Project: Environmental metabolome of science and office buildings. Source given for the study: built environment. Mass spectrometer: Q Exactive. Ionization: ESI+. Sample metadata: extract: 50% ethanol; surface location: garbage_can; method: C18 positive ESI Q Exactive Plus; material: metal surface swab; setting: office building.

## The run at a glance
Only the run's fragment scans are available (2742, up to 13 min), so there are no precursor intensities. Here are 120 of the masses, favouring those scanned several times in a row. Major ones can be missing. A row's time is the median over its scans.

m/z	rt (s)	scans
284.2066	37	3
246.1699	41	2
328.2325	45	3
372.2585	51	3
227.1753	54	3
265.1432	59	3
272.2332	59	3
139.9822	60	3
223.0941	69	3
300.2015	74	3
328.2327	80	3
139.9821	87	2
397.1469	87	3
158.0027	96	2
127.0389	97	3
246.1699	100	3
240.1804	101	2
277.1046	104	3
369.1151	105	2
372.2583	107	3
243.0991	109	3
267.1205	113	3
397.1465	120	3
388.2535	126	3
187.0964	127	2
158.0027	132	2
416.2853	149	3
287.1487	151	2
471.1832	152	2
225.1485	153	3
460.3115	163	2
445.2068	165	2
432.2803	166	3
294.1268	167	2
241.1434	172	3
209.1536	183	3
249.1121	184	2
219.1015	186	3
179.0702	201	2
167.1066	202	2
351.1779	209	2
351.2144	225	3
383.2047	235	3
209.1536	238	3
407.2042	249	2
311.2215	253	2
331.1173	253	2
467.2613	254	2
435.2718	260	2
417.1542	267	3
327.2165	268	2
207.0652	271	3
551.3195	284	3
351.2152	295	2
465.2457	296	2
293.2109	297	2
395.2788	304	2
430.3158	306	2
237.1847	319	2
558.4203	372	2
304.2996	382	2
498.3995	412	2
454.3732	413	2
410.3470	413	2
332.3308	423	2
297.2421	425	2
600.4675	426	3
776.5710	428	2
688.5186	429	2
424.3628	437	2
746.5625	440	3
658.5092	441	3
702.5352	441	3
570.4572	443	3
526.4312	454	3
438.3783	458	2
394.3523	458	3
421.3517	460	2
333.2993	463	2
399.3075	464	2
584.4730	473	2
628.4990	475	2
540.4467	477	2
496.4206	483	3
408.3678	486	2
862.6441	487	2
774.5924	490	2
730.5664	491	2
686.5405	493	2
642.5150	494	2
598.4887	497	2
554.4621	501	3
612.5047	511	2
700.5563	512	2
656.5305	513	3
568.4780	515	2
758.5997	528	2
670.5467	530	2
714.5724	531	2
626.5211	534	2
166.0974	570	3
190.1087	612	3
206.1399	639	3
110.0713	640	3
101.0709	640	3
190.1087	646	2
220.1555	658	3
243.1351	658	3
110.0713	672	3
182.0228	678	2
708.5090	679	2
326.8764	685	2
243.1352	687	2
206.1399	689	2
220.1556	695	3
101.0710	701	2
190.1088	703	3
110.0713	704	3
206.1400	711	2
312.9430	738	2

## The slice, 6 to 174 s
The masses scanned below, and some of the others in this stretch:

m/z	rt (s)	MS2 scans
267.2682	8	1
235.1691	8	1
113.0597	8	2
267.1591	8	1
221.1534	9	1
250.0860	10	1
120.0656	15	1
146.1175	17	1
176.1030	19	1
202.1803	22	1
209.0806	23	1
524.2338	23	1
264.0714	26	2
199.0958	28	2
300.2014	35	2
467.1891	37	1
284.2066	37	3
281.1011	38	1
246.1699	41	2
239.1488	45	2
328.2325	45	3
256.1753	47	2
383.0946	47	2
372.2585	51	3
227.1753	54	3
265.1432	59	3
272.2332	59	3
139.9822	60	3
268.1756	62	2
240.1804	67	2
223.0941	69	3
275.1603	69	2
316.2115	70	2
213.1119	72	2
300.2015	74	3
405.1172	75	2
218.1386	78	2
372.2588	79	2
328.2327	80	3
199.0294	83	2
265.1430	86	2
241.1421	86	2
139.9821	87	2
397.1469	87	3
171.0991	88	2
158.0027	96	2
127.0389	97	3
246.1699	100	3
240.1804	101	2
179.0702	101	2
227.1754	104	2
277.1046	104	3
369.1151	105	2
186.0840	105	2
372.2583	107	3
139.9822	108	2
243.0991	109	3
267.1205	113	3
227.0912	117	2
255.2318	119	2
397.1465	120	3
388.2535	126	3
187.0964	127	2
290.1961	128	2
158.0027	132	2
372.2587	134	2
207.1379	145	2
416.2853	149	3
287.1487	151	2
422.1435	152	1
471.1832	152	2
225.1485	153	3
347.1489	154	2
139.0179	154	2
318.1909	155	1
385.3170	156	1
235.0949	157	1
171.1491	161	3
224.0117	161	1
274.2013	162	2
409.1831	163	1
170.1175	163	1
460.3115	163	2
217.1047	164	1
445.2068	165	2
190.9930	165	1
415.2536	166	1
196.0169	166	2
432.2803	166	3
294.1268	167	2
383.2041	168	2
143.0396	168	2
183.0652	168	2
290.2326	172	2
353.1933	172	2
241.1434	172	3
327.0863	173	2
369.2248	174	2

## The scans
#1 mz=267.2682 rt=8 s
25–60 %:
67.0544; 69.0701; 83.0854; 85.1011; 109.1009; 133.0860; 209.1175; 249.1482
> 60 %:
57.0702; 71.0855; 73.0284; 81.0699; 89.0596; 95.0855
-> Ion formula C18H35O+; adduct and structure open. Estimated probability 1.00.
Peak assignments:
- 57.0702 C4H9+
- 67.0544 C5H7+
- 69.0701 C5H9+
- 71.0855 C5H11+
- 81.0699 C6H9+
- 83.0854 C6H11+
- 85.1011 C6H13+
- 95.0855 C7H11+
- 109.1009 C8H13+

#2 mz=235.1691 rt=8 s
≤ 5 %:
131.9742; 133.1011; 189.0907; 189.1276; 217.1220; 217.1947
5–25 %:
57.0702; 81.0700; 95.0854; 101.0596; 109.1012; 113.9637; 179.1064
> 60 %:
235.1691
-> Likely formula C15H22O2 ([M+H]+, ion C15H23O2+). Estimated probability 0.92.
Structure candidates for C15H22O2 [M+H]+, most likely first:
- 0.10 3,5-Ditert-butyl-4-hydroxybenzaldehyde, CC(C)(C)c1cc(C=O)cc(C(C)(C)C)c1O
- 0.10 3,5-Di-tert-butylsalicylaldehyde, CC(C)(C)c1cc(C=O)c(O)c(C(C)(C)C)c1
- 0.04 3,5-Di-tert-butylbenzoic acid, CC(C)(C)c1cc(C(=O)O)cc(C(C)(C)C)c1
- 0.76 none of these
Peak assignments:
- 57.0702 C4H9+
- 81.0700 C6H9+
- 95.0854 C7H11+
- 101.0596 C5H9O2+
- 109.1012 C8H13+
- 133.1011 C10H13+
- 179.1064 C11H15O2+ (C4H8 lost)
- 189.1276 C13H17O+ (C2H6O lost)
- 235.1691 precursor

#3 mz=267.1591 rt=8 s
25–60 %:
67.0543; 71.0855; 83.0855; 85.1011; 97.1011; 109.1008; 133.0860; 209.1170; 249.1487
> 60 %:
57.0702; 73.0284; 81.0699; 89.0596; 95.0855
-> Ion formula C15H23O4+; adduct and structure open. Estimated probability 0.99.
Peak assignments:
- 57.0702 C4H9+
- 67.0543 C5H7+
- 71.0855 C5H11+
- 73.0284 C3H5O2+
- 81.0699 C6H9+
- 83.0855 C6H11+
- 85.1011 C6H13+
- 95.0855 C7H11+
- 97.1011 C7H13+
- 109.1008 C8H13+
- 209.1170 C12H17O3+ (C3H6O lost)
- 249.1487 C15H21O3+ (H2O lost)

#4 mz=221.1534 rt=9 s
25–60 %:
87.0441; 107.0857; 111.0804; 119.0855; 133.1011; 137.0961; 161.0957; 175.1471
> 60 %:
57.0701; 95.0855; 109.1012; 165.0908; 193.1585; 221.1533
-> Ion formula C14H21O2+; adduct and structure open. Estimated probability 1.00.
Peak assignments:
- 57.0701 C4H9+
- 87.0441 C4H7O2+
- 95.0855 C7H11+
- 107.0857 C8H11+
- 109.1012 C8H13+
- 111.0804 C7H11O+
- 119.0855 C9H11+
- 133.1011 C10H13+ (C4H8O2 lost)
- 137.0961 C9H13O+ (C5H8O lost)
- 161.0957 C11H13O+ (C3H8O lost)
- 165.0908 C10H13O2+ (C4H8 lost)
- 175.1471 C13H19+ (CH2O2 lost)
- 193.1585 C13H21O+ (CO lost)
- 221.1533 precursor

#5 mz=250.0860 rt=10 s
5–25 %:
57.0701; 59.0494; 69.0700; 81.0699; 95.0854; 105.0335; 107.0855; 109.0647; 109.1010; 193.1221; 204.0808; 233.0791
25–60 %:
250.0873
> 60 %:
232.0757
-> Likely formula C16H11NO2 ([M+H]+, ion C16H12NO2+). Estimated probability 0.96.
Peak assignments:
- 105.0335 C7H5O+
- 204.0808 C15H10N+ (CH2O2 lost)
- 232.0757 C16H10NO+ (H2O lost)
- 250.0873 precursor

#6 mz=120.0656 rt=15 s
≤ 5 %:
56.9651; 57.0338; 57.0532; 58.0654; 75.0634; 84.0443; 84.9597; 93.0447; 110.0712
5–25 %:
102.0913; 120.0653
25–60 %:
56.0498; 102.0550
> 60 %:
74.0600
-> Likely formula C4H9NO3 ([M+H]+, ion C4H10NO3+). Estimated probability 1.00. Class: Carboxylic acids and derivatives.
Structure candidates for C4H9NO3 [M+H]+, most likely first:
- 0.16 threonine, CC(O)C(N)C(=O)O
- 0.84 none of these
Peak assignments:
- 56.0498 C3H6N+ (CH2O2 + H2O lost)
- 74.0600 C3H8NO+ (CH2O2 lost)
- 84.0443 C4H6NO+ (2 H2O lost)
- 102.0550 C4H8NO2+ (H2O lost)
- 120.0653 precursor

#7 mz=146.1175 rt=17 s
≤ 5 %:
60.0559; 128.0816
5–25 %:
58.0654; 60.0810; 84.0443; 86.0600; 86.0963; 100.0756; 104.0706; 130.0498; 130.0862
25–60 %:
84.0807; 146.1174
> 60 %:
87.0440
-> Ion formula C7H16NO2+; adduct and structure open. Estimated probability 1.00.
Peak assignments:
- 58.0654 C3H8N+ (C4H8O2 lost)
- 60.0810 C3H10N+ (C4H6O2 lost)
- 84.0443 C4H6NO+
- 84.0807 C5H10N+ (C2H6O2 lost)
- 86.0600 C4H8NO+ (C3H8O lost)
- 86.0963 C5H12N+ (C2H4O2 lost)
- 87.0440 C4H7O2+ (C3H9N lost)
- 100.0756 C5H10NO+ (C2H6O lost)
- 104.0706 C4H10NO2+ (C3H6 lost)
- 130.0862 C6H12NO2+ (CH4 lost)
- 146.1174 precursor

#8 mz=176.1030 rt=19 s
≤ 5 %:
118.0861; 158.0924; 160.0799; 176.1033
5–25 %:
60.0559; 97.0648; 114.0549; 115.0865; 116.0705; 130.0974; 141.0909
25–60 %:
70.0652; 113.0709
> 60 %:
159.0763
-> Putatively Citrulline (C6H13N3O3, [M+H]+): NC(=O)NCCCC(N)C(=O)O Stereochemistry is not determined. Compound class: Carboxylic acids and derivatives.
Peak assignments:
- 70.0652 C4H8N+
- 113.0709 C5H9N2O+ (CH5NO2 lost)
- 114.0549 C5H8NO2+ (CH6N2O lost)
- 115.0865 C5H11N2O+ (CH3NO2 lost)
- 116.0705 C5H10NO2+ (*CCCC(N)C(=O)O)
- 130.0974 C5H12N3O+ (CH2O2 lost)
- 159.0763 C6H11N2O3+ (NH3 lost)
- 176.1033 precursor

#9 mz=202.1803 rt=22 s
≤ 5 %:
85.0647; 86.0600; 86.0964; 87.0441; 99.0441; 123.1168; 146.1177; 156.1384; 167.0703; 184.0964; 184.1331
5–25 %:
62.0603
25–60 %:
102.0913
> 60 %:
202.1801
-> Level 3: C11H23NO2 | [M+H]+ | 4-Hydroxy-1-(2-hydroxyethyl)-2,2,6,6-tetramethylpiperidine or isomer | CC1(C)CC(O)CC(C)(C)N1CCO.
Peak assignments:
- 62.0603 C2H8NO+
- 85.0647 C5H9O+
- 102.0913 C5H12NO+
- 123.1168 C9H15+
- 146.1177 C7H16NO2+ (C4H8 lost)
- 202.1801 precursor

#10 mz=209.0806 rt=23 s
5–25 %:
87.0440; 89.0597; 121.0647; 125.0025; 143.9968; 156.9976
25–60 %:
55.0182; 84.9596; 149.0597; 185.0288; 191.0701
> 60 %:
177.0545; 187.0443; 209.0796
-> Ion formula C11H13O4+; adduct and structure open. Estimated probability 1.00.
Peak assignments:
- 55.0182 C3H3O+
- 87.0440 C4H7O2+
- 89.0597 C4H9O2+
- 121.0647 C8H9O+ (C3H4O3 lost)
- 149.0597 C9H9O2+ (C2H4O2 lost)
- 177.0545 C10H9O3+ (CH4O lost)
- 191.0701 C11H11O3+ (H2O lost)
- 209.0796 precursor

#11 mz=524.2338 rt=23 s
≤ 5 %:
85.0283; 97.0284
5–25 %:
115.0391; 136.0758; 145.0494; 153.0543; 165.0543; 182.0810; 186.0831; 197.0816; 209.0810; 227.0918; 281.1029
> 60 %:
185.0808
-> Likely formula C22H34O13 ([M+NH4]+, ion C22H38NO13+). Estimated probability 0.96.
Peak assignments:
- 115.0391 C5H7O3+
- 145.0494 C6H9O4+
- 153.0543 C8H9O3+
- 165.0543 C9H9O3+
- 182.0810 C9H12NO3+
- 185.0808 C9H13O4+
- 197.0816 C10H13O4+
- 209.0810 C11H13O4+
- 227.0918 C11H15O5+

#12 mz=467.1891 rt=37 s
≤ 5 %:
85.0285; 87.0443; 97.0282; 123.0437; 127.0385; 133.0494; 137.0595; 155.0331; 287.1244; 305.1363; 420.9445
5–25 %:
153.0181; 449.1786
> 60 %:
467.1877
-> Ion formula probably C21H32NaO10+. Estimated probability 0.86.
Peak assignments:
- 85.0285 C4H5O2+
- 87.0443 C4H7O2+
- 97.0282 C5H5O2+
- 123.0437 C7H7O2+
- 127.0385 C6H7O3+
- 133.0494 C5H9O4+
- 137.0595 C8H9O2+
- 153.0181 C7H5O4+
- 155.0331 C7H7O4+
- 287.1244 C15H20NaO4+
- 305.1363 C15H22NaO5+
- 449.1786 C21H30NaO9+ (H2O lost)
- 467.1877 precursor

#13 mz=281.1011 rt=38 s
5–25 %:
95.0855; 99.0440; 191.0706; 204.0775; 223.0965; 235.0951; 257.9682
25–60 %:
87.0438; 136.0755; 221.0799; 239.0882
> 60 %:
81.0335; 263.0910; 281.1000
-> Losses from the precursor: H2O to 263.0910, CH2O2 to 235.0951, C2H4O2 to 221.0799. Small ions: 136.0755 C8H10NO+, 99.0440 C5H7O2+, 95.0855 C7H11+, 87.0438 C4H7O2+, 81.0335 C5H5O+. Often a marker: 136.0755 (tyrosine immonium); isomers are possible.

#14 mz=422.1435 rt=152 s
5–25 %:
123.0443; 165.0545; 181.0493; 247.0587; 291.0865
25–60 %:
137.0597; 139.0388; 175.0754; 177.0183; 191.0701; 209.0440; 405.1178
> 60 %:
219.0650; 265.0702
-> Ion formula probably C20H24NO9+. Estimated probability 0.79.
Peak assignments:
- 123.0443 C7H7O2+
- 137.0597 C8H9O2+
- 139.0388 C7H7O3+
- 165.0545 C9H9O3+
- 175.0754 C11H11O2+
- 177.0183 C9H5O4+
- 181.0493 C9H9O4+
- 191.0701 C11H11O3+
- 209.0440 C10H9O5+
- 219.0650 C12H11O4+
- 265.0702 C13H13O6+
- 291.0865 C15H15O6+
- 405.1178 C20H21O9+ (NH3 lost)

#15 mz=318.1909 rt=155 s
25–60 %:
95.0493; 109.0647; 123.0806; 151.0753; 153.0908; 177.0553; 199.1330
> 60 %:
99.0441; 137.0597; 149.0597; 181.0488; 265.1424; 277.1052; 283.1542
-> Likely formula C15H24O6 ([M+NH4]+, ion C15H28NO6+). A better scan would help confirm this. Estimated probability 0.87.
Peak assignments:
- 95.0493 C6H7O+
- 99.0441 C5H7O2+
- 109.0647 C7H9O+
- 123.0806 C8H11O+
- 137.0597 C8H9O2+
- 149.0597 C9H9O2+
- 151.0753 C9H11O2+
- 153.0908 C9H13O2+
- 199.1330 C11H19O3+
- 265.1424 C15H21O4+ (2 H2O + NH3 lost)
- 283.1542 C15H23O5+ (H2O + NH3 lost)

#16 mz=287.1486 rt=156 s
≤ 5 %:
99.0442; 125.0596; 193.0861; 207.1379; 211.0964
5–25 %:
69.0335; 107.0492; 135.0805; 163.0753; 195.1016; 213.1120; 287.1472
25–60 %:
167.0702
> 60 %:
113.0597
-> Ion formula probably C14H23O6+. Estimated probability 0.64.
Structure candidates for C14H22O6 [M+H]+, most likely first:
- 0.11 C=C(C)C(=O)OCCOCCOCCOC(=O)C(=C)C
- 0.89 none of these
Peak assignments:
- 69.0335 C4H5O+
- 107.0492 C7H7O+
- 113.0597 C6H9O2+
- 135.0805 C9H11O+
- 167.0702 C9H11O3+
- 195.1016 C11H15O3+ (C3H8O3 lost)
- 207.1379 C13H19O2+ (CH4O4 lost)
- 211.0964 C11H15O4+ (C3H8O2 lost)
- 213.1120 C11H17O4+ (C3H6O2 lost)
- 287.1472 precursor

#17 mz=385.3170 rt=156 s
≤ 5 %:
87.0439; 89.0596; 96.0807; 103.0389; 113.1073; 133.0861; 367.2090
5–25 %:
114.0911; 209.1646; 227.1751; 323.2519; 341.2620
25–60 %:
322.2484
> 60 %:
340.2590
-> Losses from the precursor: C2H7N to 340.2590. Formula candidates: C20H41N4O3+, score 0.74. The first would be C20H40N4O3 as [M+H]+. Under C20H41N4O3+: fragment formulas: 340.2590 C18H34N3O3+, 322.2484 C18H32N3O2+, 227.1751 C12H23N2O2+, 209.1646 C12H21N2O+, 114.0911 C6H12NO+, 96.0807 C6H10N+.

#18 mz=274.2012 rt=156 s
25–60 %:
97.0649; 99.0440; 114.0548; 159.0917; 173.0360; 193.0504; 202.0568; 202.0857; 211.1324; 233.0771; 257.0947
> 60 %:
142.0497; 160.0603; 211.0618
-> Ion formula probably C14H28NO4+. A better scan would help confirm this. Much of the strong signal is not assigned to this ion.

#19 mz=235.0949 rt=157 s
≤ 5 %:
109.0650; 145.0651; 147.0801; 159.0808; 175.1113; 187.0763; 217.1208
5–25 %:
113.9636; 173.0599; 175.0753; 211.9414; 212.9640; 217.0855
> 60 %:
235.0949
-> Small ions: 109.0650 C7H9O+.

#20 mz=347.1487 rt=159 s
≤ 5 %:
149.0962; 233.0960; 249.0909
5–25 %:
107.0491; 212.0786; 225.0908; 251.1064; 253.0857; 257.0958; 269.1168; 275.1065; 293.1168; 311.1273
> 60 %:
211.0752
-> [M+H]+ of C19H22O6; a weak lead is Oc1ccc2cc1-c1cc(ccc1O)CC(O)C(O)CC(O)C(O)C2 or something close to it. Estimated probability 0.51.
Structure candidates for C19H22O6 [M+H]+, most likely first:
- 0.35 Oc1ccc2cc1-c1cc(ccc1O)CC(O)C(O)CC(O)C(O)C2
- 0.11 Oc1ccc2cc1-c1cc(ccc1O)CC(O)C(O)C(O)CC(O)C2
- 0.54 none of these
Peak assignments:
- 107.0491 C7H7O+
- 211.0752 C14H11O2+
- 225.0908 C15H13O2+
- 251.1064 C17H15O2+
- 253.0857 C16H13O3+
- 257.0958 C19H13O+
- 269.1168 C17H17O3+ (C2H6O3 lost)
- 275.1065 C19H15O2+
- 293.1168 C19H17O3+ (3 H2O lost)
- 311.1273 C19H19O4+ (2 H2O lost)

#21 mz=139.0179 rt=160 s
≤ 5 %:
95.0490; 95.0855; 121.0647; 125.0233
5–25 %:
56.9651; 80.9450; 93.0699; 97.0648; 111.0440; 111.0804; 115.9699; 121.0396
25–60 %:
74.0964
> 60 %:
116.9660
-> No annotation.

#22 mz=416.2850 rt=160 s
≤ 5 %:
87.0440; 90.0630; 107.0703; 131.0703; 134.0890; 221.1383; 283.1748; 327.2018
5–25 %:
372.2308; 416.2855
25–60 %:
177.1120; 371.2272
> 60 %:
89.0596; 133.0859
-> Likely formula C18H38O9 ([M+NH4]+, ion C18H42NO9+). Estimated probability 0.84. Class: Organooxygen compounds.
Structure candidates for C18H38O9 [M+NH4]+, most likely first:
- 0.41 3,6,9,12,15,18,21,24-octaoxahexacosan-1-ol, CCOCCOCCOCCOCCOCCOCCOCCOCCO
- 0.59 none of these
Peak assignments:
- 87.0440 C4H7O2+
- 89.0596 C4H9O2+
- 133.0859 C6H13O3+
- 177.1120 C8H17O4+
- 283.1748 C12H27O7+
- 371.2272 C16H35O9+ (C2H7N lost)
- 416.2855 precursor

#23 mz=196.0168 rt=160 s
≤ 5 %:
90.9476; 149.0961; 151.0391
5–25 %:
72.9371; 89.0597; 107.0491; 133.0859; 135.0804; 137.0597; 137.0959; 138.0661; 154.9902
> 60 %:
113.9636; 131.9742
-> Reads as iron adduct ion (FeC6H10N3O+). Estimated probability 0.60.

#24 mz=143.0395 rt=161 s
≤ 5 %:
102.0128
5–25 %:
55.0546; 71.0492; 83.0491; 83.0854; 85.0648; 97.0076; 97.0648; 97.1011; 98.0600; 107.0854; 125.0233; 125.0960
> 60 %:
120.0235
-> Small ions: 98.0600 C5H8NO+, 97.0648 C6H9O+, 83.0491 C5H7O+, 71.0492 C4H7O+.

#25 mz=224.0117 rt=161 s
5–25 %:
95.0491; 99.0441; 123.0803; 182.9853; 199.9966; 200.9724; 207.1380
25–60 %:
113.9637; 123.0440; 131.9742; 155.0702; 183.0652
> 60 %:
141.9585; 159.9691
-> Reads as iron adduct ion (FeC7H10N3O2+). Estimated probability 0.86.

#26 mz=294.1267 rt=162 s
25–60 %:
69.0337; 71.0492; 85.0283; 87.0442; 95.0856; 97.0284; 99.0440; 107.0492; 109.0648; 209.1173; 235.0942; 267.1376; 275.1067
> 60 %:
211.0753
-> Small ions: 109.0648 C7H9O+, 107.0492 C7H7O+, 99.0440 C5H7O2+, 97.0284 C5H5O2+, 95.0856 C7H11+, 87.0442 C4H7O2+, 85.0283 C4H5O2+, 71.0492 C4H7O+, 69.0337 C4H5O+.

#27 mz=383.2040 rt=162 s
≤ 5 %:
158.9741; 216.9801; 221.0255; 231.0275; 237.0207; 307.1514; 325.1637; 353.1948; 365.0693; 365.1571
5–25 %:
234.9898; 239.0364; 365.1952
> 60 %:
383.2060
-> Likely formula C18H32O7 ([M+Na]+, ion C18H32NaO7+).

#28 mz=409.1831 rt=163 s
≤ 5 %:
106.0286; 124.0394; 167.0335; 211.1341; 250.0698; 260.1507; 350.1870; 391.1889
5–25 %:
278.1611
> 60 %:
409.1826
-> Ion formula C16H34KO9+; adduct and structure open. Another ion of the same compound would help confirm this.

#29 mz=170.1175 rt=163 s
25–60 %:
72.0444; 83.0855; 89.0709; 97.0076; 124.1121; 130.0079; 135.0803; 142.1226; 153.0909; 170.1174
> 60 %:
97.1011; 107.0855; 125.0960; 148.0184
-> Ion formula C9H16NO2+; adduct and structure open. Estimated probability 1.00.
Peak assignments:
- 72.0444 C3H6NO+ (C6H10O lost)
- 83.0855 C6H11+ (C3H5NO2 lost)
- 97.1011 C7H13+ (C2H3NO2 lost)
- 107.0855 C8H11+ (CH5NO2 lost)
- 124.1121 C8H14N+ (CH2O2 lost)
- 125.0960 C8H13O+ (CH3NO lost)
- 135.0803 C9H11O+ (H2O + NH3 lost)
- 142.1226 C8H16NO+ (CO lost)
- 153.0909 C9H13O2+ (NH3 lost)
- 170.1174 precursor

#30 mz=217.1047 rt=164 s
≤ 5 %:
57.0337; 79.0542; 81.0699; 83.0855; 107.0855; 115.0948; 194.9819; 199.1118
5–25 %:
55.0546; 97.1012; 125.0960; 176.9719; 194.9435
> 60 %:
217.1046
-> Ion formula probably C8H18NaO5+. A better scan would help confirm this. Estimated probability 0.76.
Peak assignments:
- 55.0546 C4H7+
- 57.0337 C3H5O+
- 79.0542 C6H7+
- 81.0699 C6H9+
- 83.0855 C6H11+
- 97.1012 C7H13+
- 107.0855 C8H11+
- 125.0960 C8H13O+
- 217.1046 precursor

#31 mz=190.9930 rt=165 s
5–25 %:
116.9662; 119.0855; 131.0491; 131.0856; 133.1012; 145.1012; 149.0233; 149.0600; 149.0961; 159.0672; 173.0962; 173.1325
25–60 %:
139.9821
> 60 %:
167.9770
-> Reads as inorganic or metal-containing ion. Estimated probability 0.80.

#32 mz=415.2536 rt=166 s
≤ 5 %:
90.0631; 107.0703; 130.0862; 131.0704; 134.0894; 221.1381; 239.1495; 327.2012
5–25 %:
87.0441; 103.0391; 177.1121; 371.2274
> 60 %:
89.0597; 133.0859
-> Nonaethylene glycol, C18H38O10, [M+H]+, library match (level 2). SMILES OCCOCCOCCOCCOCCOCCOCCOCCOCCO. Belongs to Organooxygen compounds.
Peak assignments:
- 87.0441 C4H7O2+
- 89.0597 C4H9O2+ (*CCOCCO)
- 107.0703 C4H11O3+ (*OCCOCCO)
- 131.0704 C6H11O3+
- 133.0859 C6H13O3+ (*CCOCCOCCO)
- 177.1121 C8H17O4+ (*CCOCCOCCOCCO)
- 221.1381 C10H21O5+ (*CCOCCOCCOCCOCCO)
- 239.1495 C10H23O6+ (*OCCOCCOCCOCCOCCO)
- 327.2012 C14H31O8+ (*OCCOCCOCCOCCOCCOCCOCCO)
- 371.2274 C16H35O9+ (C2H4O lost)

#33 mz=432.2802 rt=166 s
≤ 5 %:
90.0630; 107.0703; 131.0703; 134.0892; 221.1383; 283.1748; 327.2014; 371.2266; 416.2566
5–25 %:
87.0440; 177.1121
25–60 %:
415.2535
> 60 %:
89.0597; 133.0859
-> Elutes with scan 32, and together they fit one molecule, C18H38O10, as [M+H]+ there and [M+NH4]+ here. [M+NH4]+ of C18H38O10, probably Nonaethylene glycol, OCCOCCOCCOCCOCCOCCOCCOCCOCCO. Estimated probability 0.88. Class: Organooxygen compounds.
Structure candidates for C18H38O10 [M+NH4]+, most likely first:
- 0.88 Nonaethylene glycol, OCCOCCOCCOCCOCCOCCOCCOCCOCCO
- 0.12 none of these
Peak assignments:
- 87.0440 C4H7O2+
- 89.0597 C4H9O2+ (*CCOCCO)
- 133.0859 C6H13O3+ (*CCOCCOCCO)
- 177.1121 C8H17O4+ (*CCOCCOCCOCCO)
- 221.1383 C10H21O5+ (*CCOCCOCCOCCOCCO)
- 415.2535 C18H39O10+ (NH3 lost)

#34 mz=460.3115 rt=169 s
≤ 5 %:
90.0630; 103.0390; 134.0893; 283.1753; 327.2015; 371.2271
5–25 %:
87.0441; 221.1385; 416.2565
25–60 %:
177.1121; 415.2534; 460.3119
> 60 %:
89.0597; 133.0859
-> Tentatively PEG-10EO, CCOCCOCCOCCOCCOCCOCCOCCOCCOCCO (C20H42O10, [M+NH4]+). Estimated probability 0.55. Class: Organooxygen compounds.
Structure candidates for C20H42O10 [M+NH4]+, most likely first:
- 0.55 PEG-10EO, CCOCCOCCOCCOCCOCCOCCOCCOCCOCCO
- 0.45 none of these
Peak assignments:
- 87.0441 C4H7O2+
- 89.0597 C4H9O2+
- 133.0859 C6H13O3+
- 177.1121 C8H17O4+
- 221.1385 C10H21O5+
- 283.1753 C12H27O7+
- 327.2015 C14H31O8+
- 415.2534 C18H39O10+ (C2H7N lost)
- 460.3119 precursor

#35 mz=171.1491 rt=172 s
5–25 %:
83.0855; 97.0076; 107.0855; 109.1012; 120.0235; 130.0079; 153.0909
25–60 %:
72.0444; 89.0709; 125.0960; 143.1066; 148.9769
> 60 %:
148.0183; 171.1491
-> Ion formula C9H19N2O+; adduct and structure open. A better scan would help confirm this.

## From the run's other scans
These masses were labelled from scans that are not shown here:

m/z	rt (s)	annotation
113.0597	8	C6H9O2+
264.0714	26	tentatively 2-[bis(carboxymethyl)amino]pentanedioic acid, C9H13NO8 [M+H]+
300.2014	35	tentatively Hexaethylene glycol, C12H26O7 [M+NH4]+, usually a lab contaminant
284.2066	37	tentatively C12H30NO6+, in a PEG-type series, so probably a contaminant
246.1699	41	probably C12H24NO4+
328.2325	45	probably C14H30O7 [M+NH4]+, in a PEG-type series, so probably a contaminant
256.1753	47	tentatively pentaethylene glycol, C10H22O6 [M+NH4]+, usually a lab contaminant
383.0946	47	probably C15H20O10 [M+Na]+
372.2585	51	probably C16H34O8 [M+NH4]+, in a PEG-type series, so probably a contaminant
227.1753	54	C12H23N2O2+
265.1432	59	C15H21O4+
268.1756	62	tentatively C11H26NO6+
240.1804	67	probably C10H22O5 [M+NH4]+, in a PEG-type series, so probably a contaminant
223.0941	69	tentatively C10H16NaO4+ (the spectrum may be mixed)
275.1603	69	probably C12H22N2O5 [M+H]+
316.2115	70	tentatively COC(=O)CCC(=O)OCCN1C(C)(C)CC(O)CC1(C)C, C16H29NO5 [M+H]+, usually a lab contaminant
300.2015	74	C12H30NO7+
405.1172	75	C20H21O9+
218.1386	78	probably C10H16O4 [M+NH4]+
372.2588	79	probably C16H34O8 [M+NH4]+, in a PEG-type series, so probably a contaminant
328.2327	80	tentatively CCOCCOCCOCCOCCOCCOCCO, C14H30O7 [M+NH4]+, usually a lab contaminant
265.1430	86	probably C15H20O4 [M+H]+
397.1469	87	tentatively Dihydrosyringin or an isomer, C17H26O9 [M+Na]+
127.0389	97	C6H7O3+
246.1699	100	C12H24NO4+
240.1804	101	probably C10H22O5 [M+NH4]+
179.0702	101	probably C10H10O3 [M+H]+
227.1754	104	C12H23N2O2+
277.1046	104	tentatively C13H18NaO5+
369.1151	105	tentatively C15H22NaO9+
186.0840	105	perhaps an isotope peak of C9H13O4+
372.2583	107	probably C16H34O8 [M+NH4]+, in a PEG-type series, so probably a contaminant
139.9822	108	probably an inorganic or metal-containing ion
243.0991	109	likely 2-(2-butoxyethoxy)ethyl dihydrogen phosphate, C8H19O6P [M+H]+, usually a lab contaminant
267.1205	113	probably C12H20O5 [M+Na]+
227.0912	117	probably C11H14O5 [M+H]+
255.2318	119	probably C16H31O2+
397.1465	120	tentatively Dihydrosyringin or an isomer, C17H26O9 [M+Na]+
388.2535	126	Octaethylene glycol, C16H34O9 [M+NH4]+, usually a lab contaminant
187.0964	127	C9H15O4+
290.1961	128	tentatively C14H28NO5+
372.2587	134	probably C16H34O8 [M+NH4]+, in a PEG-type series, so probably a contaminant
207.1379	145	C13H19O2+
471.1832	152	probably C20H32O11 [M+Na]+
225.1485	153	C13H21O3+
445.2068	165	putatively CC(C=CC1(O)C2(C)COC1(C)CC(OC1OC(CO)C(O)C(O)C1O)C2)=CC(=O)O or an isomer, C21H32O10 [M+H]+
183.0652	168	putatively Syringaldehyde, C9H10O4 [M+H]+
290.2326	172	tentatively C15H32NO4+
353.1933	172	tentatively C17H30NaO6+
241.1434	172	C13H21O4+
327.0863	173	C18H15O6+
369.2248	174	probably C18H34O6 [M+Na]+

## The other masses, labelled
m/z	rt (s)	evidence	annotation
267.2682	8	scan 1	C18H35O+
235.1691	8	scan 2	probably C15H22O2 [M+H]+
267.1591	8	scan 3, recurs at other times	C15H23O4+ (perhaps background, or a peak's tail)
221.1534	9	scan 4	C14H21O2+
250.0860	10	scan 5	probably C16H11NO2 [M+H]+
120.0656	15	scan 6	probably C4H9NO3 [M+H]+
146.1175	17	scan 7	C7H16NO2+
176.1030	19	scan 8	putatively Citrulline, C6H13N3O3 [M+H]+
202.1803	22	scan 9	tentatively 4-Hydroxy-1-(2-hydroxyethyl)-2,2,6,6-tetramethylpiperidine or an isomer, C11H23NO2 [M+H]+, usually a lab contaminant
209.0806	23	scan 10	C11H13O4+
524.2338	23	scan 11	probably C22H34O13 [M+NH4]+
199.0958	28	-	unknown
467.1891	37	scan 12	tentatively C21H32NaO10+
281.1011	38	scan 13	unknown
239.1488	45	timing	probably [M+H]+ of the molecule that gives 256.1753 (tentatively pentaethylene glycol), usually a lab contaminant
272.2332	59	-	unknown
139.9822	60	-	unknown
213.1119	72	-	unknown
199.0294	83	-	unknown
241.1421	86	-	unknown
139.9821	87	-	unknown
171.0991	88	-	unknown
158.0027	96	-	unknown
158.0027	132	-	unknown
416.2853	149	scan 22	probably C18H38O9 [M+NH4]+, in a PEG-type series, so probably a contaminant
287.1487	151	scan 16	tentatively C14H23O6+
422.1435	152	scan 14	tentatively C20H24NO9+
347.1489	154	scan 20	tentatively Oc1ccc2cc1-c1cc(ccc1O)CC(O)C(O)CC(O)C(O)C2 or an isomer, C19H22O6 [M+H]+
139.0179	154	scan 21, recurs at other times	unknown (perhaps background, or a peak's tail)
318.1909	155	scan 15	probably C15H24O6 [M+NH4]+
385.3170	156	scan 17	unknown
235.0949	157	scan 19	unknown
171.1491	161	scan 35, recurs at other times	probably C9H19N2O+ (perhaps background, or a peak's tail)
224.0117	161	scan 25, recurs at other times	probably an iron adduct ion (perhaps background, or a peak's tail)
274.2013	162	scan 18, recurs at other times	tentatively C14H28NO4+ (the spectrum may be mixed) (perhaps background, or a peak's tail)
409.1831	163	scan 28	probably C16H34KO9+
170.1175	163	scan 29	C9H16NO2+
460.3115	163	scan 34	tentatively PEG-10EO, C20H42O10 [M+NH4]+, usually a lab contaminant
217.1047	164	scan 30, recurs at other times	tentatively C8H18NaO5+ (perhaps background, or a peak's tail)
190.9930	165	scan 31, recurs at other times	probably an inorganic or metal-containing ion (perhaps background, or a peak's tail)
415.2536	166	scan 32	putatively Nonaethylene glycol, C18H38O10 [M+H]+, usually a lab contaminant
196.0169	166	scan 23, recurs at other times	probably an iron adduct ion (perhaps background, or a peak's tail)
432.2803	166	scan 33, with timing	probably [M+NH4]+ of the molecule that gives 415.2536 (putatively Nonaethylene glycol), usually a lab contaminant
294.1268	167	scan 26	unknown
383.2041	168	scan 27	probably C18H32O7 [M+Na]+
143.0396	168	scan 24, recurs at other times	unknown (perhaps background, or a peak's tail)

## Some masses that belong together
- At 47 s, 2 masses probably come from one molecule, tentatively pentaethylene glycol (C10H22O6), usually a lab contaminant: 256.1753 [M+NH4]+ and 239.1488 [M+H]+.
- At 166 s, 2 masses probably come from one molecule, putatively Nonaethylene glycol (C18H38O10), usually a lab contaminant: 415.2536 [M+H]+ and 432.2803 [M+NH4]+.